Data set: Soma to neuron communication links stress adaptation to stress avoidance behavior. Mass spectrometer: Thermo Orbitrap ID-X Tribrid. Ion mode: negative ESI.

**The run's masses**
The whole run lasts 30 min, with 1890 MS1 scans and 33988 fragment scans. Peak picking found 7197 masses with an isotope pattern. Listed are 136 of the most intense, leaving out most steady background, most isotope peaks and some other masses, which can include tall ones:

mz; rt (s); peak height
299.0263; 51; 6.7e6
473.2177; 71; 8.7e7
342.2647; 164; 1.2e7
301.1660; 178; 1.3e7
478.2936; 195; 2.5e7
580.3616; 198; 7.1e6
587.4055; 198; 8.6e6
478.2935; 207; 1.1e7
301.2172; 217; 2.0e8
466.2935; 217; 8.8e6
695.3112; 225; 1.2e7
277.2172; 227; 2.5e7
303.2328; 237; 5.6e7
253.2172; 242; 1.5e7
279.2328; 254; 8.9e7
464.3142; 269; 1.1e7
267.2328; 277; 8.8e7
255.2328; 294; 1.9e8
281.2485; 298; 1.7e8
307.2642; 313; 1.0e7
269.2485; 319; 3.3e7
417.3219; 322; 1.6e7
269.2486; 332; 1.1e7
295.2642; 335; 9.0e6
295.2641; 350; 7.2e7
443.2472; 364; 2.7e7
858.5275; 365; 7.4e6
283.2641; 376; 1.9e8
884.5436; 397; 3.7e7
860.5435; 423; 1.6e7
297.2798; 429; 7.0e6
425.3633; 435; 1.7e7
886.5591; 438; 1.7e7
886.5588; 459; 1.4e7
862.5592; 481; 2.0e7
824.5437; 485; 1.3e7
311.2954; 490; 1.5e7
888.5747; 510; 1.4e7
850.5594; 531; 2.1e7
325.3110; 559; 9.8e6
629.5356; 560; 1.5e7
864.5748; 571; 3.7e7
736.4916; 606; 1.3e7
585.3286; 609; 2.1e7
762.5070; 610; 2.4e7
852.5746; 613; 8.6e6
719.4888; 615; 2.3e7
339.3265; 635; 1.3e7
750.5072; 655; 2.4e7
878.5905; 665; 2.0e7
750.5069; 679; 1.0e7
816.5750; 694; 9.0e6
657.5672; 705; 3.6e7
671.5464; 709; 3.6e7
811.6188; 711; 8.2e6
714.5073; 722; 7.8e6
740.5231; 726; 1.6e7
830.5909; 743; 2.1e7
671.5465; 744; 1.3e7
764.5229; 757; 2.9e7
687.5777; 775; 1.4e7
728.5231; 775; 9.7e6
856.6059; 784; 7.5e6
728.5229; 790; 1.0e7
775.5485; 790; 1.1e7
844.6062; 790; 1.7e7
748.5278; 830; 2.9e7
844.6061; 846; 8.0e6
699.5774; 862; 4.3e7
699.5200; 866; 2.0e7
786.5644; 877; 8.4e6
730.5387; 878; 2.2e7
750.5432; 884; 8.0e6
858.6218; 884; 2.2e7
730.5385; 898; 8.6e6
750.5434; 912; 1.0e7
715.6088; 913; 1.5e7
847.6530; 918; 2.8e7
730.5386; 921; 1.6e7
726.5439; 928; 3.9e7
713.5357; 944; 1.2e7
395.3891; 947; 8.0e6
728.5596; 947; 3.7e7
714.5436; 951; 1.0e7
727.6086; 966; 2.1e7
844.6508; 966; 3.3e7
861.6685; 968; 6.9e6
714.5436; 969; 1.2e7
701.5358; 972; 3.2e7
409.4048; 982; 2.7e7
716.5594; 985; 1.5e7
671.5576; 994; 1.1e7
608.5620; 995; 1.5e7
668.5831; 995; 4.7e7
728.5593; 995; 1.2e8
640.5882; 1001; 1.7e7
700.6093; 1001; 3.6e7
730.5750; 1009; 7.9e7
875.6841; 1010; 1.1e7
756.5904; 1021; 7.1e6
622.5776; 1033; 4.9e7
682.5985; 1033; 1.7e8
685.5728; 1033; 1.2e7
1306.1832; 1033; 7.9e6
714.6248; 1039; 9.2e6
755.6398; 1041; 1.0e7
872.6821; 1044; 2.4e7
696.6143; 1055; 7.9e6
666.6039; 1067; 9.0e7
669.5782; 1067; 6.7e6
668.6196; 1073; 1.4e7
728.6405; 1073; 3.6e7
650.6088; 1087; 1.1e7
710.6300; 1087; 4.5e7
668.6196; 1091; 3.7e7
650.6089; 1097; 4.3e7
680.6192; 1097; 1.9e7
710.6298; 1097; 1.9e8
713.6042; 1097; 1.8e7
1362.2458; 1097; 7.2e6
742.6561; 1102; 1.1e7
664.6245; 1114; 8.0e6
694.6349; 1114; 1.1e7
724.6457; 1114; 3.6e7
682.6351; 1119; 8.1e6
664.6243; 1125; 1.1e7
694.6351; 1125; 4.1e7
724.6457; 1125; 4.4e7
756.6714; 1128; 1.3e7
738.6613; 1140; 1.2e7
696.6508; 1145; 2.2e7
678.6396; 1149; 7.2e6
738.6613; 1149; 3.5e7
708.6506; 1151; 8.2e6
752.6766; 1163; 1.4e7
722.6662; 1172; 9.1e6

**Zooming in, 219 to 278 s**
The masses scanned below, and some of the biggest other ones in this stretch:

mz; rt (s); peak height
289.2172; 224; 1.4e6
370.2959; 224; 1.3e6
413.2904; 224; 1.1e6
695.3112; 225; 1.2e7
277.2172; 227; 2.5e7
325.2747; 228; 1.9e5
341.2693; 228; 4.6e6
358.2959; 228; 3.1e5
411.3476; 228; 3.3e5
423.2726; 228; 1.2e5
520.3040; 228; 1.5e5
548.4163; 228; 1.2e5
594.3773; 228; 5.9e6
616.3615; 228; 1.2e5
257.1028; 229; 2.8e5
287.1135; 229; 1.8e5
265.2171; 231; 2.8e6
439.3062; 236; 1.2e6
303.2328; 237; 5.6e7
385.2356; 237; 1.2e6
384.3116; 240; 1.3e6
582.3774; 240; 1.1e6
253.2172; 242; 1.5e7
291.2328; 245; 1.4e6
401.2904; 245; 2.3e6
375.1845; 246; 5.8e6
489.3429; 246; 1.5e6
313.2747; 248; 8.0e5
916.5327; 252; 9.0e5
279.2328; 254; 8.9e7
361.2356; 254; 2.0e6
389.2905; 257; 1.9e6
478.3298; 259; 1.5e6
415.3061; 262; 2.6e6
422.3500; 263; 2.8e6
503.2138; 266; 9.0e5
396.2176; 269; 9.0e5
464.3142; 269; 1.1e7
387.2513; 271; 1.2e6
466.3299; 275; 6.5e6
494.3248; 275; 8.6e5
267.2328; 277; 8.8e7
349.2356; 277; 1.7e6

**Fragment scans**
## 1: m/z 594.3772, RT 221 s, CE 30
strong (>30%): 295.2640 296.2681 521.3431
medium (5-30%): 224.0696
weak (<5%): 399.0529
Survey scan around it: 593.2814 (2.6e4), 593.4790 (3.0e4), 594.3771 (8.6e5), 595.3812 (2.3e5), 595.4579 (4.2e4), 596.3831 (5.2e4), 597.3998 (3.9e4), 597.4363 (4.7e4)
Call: Composition C29H57NO9P-; not identified further. This scan alone may not settle the call. Much of the strong signal is not assigned to this ion.

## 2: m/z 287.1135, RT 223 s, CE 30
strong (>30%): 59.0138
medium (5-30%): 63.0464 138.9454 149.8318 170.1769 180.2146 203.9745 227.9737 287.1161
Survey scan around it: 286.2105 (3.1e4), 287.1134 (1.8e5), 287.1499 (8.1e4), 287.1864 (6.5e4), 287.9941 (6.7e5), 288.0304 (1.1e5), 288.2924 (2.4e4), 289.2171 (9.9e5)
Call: Ion formula probably C13H19O7-. This scan alone may not settle the call. Estimated probability 0.90.
Peak formulas, by exact mass:
  59.0138: C2H3O2-
  287.1161: C13H19O7- (precursor)

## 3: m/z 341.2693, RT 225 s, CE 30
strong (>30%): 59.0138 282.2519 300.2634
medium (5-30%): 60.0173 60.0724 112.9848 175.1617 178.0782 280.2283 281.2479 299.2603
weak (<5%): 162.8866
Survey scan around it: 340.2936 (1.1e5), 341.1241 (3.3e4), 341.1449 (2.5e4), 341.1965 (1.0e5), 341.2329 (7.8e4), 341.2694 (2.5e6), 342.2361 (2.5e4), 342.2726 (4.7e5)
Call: Composition C20H37O4-; not identified further. Much of the strong signal is not assigned to this ion.

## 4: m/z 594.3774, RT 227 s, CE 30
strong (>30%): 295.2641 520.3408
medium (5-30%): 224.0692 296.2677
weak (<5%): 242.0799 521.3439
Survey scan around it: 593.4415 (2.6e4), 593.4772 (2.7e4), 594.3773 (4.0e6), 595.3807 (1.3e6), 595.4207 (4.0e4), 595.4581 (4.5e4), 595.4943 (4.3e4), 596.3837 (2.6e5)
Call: A weak lead: LPC 19:1, C27H54NO7P, [M+CH3COO]-. Estimated probability 0.59.
Peak formulas, by exact mass:
  224.0692: C7H15NO5P-
  295.2641: C19H35O2-
  520.3408: C26H51NO7P- loss of C3H6O2

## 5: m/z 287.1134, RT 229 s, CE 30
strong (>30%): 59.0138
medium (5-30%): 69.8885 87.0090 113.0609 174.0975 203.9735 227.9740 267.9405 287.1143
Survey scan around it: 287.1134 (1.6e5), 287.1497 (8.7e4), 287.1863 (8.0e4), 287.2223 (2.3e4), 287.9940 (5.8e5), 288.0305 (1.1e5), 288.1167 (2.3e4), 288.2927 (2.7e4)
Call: Ion formula probably C13H19O7-. Estimated probability 0.56. The spectrum may be mixed.
Peak formulas, by exact mass:
  59.0138: C2H3O2-
  87.0090: C3H3O3-
  113.0609: C6H9O2-
  287.1143: C13H19O7- (precursor)

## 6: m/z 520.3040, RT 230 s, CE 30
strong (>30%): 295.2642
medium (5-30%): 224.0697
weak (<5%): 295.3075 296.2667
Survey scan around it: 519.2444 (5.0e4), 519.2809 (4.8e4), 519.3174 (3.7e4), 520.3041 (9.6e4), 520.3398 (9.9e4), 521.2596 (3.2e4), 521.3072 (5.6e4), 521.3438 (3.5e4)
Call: Ion formula probably C25H47NO8P-. Another ion of the same compound would help confirm this. Estimated probability 0.87. The spectrum may be mixed.
Peak formulas, by exact mass:
  224.0697: C7H15NO5P-
  295.2642: C19H35O2-

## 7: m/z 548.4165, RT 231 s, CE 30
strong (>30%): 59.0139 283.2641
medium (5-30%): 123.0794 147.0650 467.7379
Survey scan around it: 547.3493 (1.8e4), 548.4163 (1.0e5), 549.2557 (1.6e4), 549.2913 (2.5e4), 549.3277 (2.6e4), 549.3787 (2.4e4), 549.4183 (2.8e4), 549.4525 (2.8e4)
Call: Tentative formulas, best first: C29H58NO8- 0.35.

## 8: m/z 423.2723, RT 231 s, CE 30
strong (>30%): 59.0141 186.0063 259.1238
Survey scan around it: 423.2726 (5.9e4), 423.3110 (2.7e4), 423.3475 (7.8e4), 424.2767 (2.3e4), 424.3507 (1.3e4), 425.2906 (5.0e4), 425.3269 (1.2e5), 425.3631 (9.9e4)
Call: Composition C22H40NaO6-; not identified further. Another ion of the same compound would help confirm this. The spectrum may be mixed.

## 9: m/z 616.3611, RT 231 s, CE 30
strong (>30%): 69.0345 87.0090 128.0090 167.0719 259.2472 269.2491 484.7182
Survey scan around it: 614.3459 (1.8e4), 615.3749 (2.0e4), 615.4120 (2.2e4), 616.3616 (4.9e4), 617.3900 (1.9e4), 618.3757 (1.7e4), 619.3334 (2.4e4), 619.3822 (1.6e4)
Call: Elutes with scan 4, and the two masses fit one molecule, C27H54NO7P, as [M+CH3COO]- there and [M-H+CH3COONa]- here. That would make the ion C29H56NNaO9P-.
Peak formulas, by exact mass:
  69.0345: C4H5O-
  87.0090: C3H3O3-
  167.0719: C9H11O3-
  269.2491: C17H33O2-

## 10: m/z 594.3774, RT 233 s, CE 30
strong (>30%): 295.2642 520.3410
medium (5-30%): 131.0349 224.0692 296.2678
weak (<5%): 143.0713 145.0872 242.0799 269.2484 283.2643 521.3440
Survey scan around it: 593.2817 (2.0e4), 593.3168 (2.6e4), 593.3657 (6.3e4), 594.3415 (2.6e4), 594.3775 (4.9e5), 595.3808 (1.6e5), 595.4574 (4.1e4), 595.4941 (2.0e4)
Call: A weak lead: LPC 19:1, C27H54NO7P, [M+CH3COO]-. Estimated probability 0.58.
Peak formulas, by exact mass:
  131.0349: C5H7O4-
  224.0692: C7H15NO5P-
  295.2642: C19H35O2-
  520.3410: C26H51NO7P- loss of C3H6O2

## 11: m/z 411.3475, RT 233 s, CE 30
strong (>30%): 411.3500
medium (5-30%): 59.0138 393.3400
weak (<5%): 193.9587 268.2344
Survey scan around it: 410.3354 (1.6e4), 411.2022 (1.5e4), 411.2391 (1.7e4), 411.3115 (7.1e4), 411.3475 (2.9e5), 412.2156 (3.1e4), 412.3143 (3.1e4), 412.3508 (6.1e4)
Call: Ion formula probably C25H47O4-.

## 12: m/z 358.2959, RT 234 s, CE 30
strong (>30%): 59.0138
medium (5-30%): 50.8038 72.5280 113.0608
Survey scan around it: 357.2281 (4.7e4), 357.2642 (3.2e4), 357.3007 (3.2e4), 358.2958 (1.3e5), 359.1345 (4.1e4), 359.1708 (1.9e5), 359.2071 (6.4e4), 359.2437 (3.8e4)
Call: Composition C20H40NO4-; not identified further. This scan alone may not settle the call. Estimated probability 0.96.
Peak formulas, by exact mass:
  59.0138: C2H3O2-
  113.0608: C6H9O2-

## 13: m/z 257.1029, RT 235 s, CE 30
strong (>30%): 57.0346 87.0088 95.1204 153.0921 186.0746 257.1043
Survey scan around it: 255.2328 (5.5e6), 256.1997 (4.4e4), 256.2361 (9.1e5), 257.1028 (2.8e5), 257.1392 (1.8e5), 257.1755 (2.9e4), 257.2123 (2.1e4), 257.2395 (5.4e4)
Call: Ion formula probably C12H17O6-. Estimated probability 0.88. The spectrum may be mixed.
Peak formulas, by exact mass:
  57.0346: C3H5O-
  87.0088: C3H3O3-
  153.0921: C9H13O2-
  257.1043: C12H17O6- (precursor)

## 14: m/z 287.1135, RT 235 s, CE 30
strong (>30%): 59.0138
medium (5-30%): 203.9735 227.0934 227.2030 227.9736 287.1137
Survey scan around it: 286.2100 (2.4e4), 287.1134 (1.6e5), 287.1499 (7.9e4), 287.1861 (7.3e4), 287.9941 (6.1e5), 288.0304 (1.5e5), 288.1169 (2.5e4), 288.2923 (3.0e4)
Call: Ion formula probably C13H19O7-. Estimated probability 0.56. The spectrum may be mixed.
Peak formulas, by exact mass:
  59.0138: C2H3O2-
  227.0934: C11H15O5- loss of C2H4O2
  287.1137: C13H19O7- (precursor)

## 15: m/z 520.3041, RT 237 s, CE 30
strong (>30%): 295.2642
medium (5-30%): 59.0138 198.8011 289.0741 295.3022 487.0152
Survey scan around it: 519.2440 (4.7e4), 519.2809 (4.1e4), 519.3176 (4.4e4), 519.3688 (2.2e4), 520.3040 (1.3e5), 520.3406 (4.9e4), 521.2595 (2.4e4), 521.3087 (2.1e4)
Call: Ion formula probably C25H47NO8P-. Another ion of the same compound would help confirm this. Estimated probability 0.78.
Peak formulas, by exact mass:
  59.0138: C2H3O2-
  295.2642: C19H35O2-

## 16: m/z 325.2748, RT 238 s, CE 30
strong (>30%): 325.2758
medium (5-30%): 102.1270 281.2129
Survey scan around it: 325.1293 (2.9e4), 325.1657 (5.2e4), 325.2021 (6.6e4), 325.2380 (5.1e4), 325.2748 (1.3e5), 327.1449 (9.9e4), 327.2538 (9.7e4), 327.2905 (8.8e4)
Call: Composition C20H37O3-; not identified further. This scan alone may not settle the call. Estimated probability 0.94. The spectrum may be mixed.
Peak formulas, by exact mass:
  281.2129: C17H29O3- loss of C3H8
  325.2758: C20H37O3- (precursor)

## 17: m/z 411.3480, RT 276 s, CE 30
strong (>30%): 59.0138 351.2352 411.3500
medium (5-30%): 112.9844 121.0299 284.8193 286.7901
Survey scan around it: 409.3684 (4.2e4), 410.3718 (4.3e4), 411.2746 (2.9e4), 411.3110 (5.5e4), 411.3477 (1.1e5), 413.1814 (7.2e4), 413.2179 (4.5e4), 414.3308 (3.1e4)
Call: Composition C25H47O4-; not identified further. This scan alone may not settle the call.

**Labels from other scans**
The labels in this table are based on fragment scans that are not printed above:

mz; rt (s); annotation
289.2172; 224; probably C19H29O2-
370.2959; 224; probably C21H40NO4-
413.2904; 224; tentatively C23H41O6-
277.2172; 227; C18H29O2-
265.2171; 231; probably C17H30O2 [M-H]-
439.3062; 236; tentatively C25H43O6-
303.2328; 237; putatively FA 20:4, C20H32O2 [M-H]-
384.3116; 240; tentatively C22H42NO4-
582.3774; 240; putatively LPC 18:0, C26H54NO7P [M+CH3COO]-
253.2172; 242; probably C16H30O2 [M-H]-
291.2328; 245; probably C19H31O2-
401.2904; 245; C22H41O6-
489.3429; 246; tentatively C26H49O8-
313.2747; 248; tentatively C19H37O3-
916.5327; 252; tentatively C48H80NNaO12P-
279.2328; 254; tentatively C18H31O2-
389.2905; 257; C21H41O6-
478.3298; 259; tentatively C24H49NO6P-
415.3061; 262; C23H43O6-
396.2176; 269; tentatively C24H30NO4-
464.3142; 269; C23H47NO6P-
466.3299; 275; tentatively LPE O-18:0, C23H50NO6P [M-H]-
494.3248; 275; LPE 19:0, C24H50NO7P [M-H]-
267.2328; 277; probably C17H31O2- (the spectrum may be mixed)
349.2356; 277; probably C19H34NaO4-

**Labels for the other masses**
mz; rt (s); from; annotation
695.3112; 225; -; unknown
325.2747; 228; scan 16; probably C20H37O3- (the spectrum may be mixed)
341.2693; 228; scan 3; probably C20H37O4- (the spectrum may be mixed)
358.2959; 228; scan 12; probably C20H40NO4-
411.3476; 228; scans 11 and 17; tentatively C25H47O4-
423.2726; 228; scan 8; probably C22H40NaO6- (the spectrum may be mixed)
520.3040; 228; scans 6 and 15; tentatively C25H47NO8P- (the spectrum may be mixed)
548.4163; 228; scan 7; unknown
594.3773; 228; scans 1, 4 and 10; tentatively LPC 19:1, C27H54NO7P [M+CH3COO]-
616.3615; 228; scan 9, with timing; probably [M-H+CH3COONa]- of the molecule that gives 594.3773 (tentatively LPC 19:1)
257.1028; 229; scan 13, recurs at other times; tentatively C12H17O6- (the spectrum may be mixed) (perhaps background, or a peak's tail)
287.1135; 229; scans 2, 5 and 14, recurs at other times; tentatively C13H19O7- (perhaps background, or a peak's tail)
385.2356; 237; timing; probably [M-H+CH3COONa]- of the molecule that gives 303.2328 (putatively FA 20:4)
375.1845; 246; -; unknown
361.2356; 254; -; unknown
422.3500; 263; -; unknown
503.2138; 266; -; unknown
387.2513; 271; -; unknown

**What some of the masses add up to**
- At 228 s, 2 masses probably come from one molecule, tentatively LPC 19:1 (C27H54NO7P): 594.3773 [M+CH3COO]- and 616.3615 [M-H+CH3COONa]-.
- At 237 s, 2 masses probably come from one molecule, putatively FA 20:4 (C20H32O2): 303.2328 [M-H]- and 385.2356 [M-H+CH3COONa]-.